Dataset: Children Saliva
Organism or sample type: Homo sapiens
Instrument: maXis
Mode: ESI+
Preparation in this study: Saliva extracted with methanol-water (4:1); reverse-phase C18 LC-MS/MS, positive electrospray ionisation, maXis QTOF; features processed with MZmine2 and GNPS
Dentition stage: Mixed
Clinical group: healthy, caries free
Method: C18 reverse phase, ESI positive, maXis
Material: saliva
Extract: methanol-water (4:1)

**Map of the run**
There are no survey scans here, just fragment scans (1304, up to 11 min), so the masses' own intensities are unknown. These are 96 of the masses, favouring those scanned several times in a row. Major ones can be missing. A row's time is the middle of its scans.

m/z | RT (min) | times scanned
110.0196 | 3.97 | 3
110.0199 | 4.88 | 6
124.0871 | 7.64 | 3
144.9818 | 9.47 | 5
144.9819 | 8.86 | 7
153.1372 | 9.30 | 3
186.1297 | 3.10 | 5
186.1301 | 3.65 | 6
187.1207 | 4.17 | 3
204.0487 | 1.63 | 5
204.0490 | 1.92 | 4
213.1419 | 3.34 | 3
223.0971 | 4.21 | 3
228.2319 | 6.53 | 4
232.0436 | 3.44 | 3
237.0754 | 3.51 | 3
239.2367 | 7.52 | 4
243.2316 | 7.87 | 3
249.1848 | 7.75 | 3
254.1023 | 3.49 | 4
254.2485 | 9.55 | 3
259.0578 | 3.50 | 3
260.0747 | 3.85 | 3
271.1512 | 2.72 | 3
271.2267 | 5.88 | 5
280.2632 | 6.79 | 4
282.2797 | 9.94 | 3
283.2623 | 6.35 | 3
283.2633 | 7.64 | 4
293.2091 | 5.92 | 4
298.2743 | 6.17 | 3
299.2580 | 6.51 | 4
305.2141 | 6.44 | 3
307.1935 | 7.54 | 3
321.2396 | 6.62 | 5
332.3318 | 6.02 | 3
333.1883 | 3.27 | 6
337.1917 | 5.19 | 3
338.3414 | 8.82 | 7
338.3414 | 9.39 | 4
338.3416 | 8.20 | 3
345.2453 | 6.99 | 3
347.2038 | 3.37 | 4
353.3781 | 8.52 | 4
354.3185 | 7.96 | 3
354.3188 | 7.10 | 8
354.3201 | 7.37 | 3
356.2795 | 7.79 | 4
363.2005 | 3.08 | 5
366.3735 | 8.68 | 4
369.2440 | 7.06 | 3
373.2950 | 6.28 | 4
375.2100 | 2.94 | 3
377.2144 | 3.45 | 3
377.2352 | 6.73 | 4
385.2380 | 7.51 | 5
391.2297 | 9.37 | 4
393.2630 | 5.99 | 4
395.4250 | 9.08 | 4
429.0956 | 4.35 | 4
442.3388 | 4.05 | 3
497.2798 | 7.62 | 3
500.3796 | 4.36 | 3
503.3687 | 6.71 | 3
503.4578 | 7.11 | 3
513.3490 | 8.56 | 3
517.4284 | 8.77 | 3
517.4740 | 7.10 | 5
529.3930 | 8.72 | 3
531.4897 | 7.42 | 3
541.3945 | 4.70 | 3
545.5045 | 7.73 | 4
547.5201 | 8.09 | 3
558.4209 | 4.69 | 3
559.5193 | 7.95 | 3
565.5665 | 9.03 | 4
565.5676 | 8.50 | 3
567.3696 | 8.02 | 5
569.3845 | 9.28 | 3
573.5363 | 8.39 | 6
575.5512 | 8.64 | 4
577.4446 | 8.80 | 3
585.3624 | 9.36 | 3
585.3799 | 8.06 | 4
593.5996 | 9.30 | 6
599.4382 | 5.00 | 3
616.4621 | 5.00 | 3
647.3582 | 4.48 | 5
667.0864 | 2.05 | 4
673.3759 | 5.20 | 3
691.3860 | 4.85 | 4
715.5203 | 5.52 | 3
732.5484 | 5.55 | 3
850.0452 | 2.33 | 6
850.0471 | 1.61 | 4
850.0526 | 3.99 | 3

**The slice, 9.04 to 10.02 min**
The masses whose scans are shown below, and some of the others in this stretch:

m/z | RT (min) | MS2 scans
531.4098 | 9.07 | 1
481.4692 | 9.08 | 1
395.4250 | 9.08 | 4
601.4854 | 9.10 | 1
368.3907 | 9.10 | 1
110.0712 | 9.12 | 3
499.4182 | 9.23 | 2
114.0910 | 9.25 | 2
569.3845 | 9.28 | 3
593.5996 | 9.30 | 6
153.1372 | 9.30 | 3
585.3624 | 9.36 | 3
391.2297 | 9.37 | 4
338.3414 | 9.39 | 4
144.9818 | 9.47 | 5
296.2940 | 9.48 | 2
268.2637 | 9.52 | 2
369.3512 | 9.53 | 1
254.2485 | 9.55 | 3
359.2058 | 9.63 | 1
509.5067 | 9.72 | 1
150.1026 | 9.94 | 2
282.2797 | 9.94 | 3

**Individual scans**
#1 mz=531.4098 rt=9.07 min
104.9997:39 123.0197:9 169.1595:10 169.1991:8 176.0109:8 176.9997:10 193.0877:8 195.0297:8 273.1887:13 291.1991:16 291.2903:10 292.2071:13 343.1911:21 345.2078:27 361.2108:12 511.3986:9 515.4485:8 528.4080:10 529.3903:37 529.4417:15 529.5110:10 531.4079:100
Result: Best ion formula, uncertain: C30H59O5S+.

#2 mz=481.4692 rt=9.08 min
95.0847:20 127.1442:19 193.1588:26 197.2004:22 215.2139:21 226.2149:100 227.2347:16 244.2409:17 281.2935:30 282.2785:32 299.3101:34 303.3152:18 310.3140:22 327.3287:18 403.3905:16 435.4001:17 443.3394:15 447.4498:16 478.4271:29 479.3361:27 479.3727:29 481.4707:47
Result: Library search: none. No confident formula.

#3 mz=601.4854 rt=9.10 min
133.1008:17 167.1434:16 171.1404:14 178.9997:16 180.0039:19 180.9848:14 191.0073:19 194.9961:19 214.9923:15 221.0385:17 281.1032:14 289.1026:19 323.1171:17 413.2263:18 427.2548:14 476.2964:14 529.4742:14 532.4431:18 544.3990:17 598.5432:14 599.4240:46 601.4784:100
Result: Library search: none. No confident formula. Fragments with one fitting formula: 167.1434 C11H19O+, 133.1008 C10H13+.

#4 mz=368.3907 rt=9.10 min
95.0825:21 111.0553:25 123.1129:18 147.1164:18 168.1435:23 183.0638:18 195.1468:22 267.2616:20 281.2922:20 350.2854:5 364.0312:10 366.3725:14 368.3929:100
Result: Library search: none. No confident formula. Fragments with one fitting formula: 147.1164 C11H15+, 111.0553 C5H7N2O+.

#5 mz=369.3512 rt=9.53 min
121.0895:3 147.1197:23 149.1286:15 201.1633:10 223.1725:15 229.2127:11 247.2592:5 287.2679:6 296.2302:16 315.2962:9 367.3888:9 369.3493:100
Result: Composition C27H45+; not identified further. A better scan would help confirm this.

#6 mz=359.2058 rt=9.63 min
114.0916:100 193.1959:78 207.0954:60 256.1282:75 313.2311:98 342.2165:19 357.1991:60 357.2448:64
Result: Best ion formula, uncertain: C14H27N6O5+. May be an in-source fragment.

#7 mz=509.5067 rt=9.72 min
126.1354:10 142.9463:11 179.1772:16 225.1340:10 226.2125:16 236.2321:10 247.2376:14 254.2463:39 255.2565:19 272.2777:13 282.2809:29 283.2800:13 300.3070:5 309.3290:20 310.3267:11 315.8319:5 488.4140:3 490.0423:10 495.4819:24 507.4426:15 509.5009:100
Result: Composition C32H65N2O2+; not identified further. A better scan would help confirm this.

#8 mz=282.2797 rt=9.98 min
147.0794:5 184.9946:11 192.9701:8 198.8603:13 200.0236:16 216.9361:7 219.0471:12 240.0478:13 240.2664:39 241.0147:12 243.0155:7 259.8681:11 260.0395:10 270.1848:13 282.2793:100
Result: Composition C18H36NO+; not identified further.

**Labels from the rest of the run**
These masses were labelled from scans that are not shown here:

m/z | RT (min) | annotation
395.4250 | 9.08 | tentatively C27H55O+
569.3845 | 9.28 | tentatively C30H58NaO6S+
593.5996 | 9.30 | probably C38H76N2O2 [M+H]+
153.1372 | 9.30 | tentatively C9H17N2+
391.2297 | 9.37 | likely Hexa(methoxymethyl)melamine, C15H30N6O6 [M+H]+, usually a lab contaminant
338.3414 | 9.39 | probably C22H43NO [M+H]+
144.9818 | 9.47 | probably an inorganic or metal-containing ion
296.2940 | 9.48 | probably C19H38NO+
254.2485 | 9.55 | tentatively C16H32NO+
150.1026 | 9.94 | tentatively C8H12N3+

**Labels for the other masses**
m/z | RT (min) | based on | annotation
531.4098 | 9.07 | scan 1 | tentatively C30H59O5S+
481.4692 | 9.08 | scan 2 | unlabelled
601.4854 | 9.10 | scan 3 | unlabelled
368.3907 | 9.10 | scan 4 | unlabelled
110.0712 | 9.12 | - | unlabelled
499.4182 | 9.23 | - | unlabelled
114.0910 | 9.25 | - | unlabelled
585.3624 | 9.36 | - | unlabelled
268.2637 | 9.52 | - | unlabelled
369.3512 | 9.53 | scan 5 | probably C27H45+
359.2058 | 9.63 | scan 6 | tentatively C14H27N6O5+
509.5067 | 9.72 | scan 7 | probably C32H65N2O2+
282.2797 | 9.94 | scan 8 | probably C18H36NO+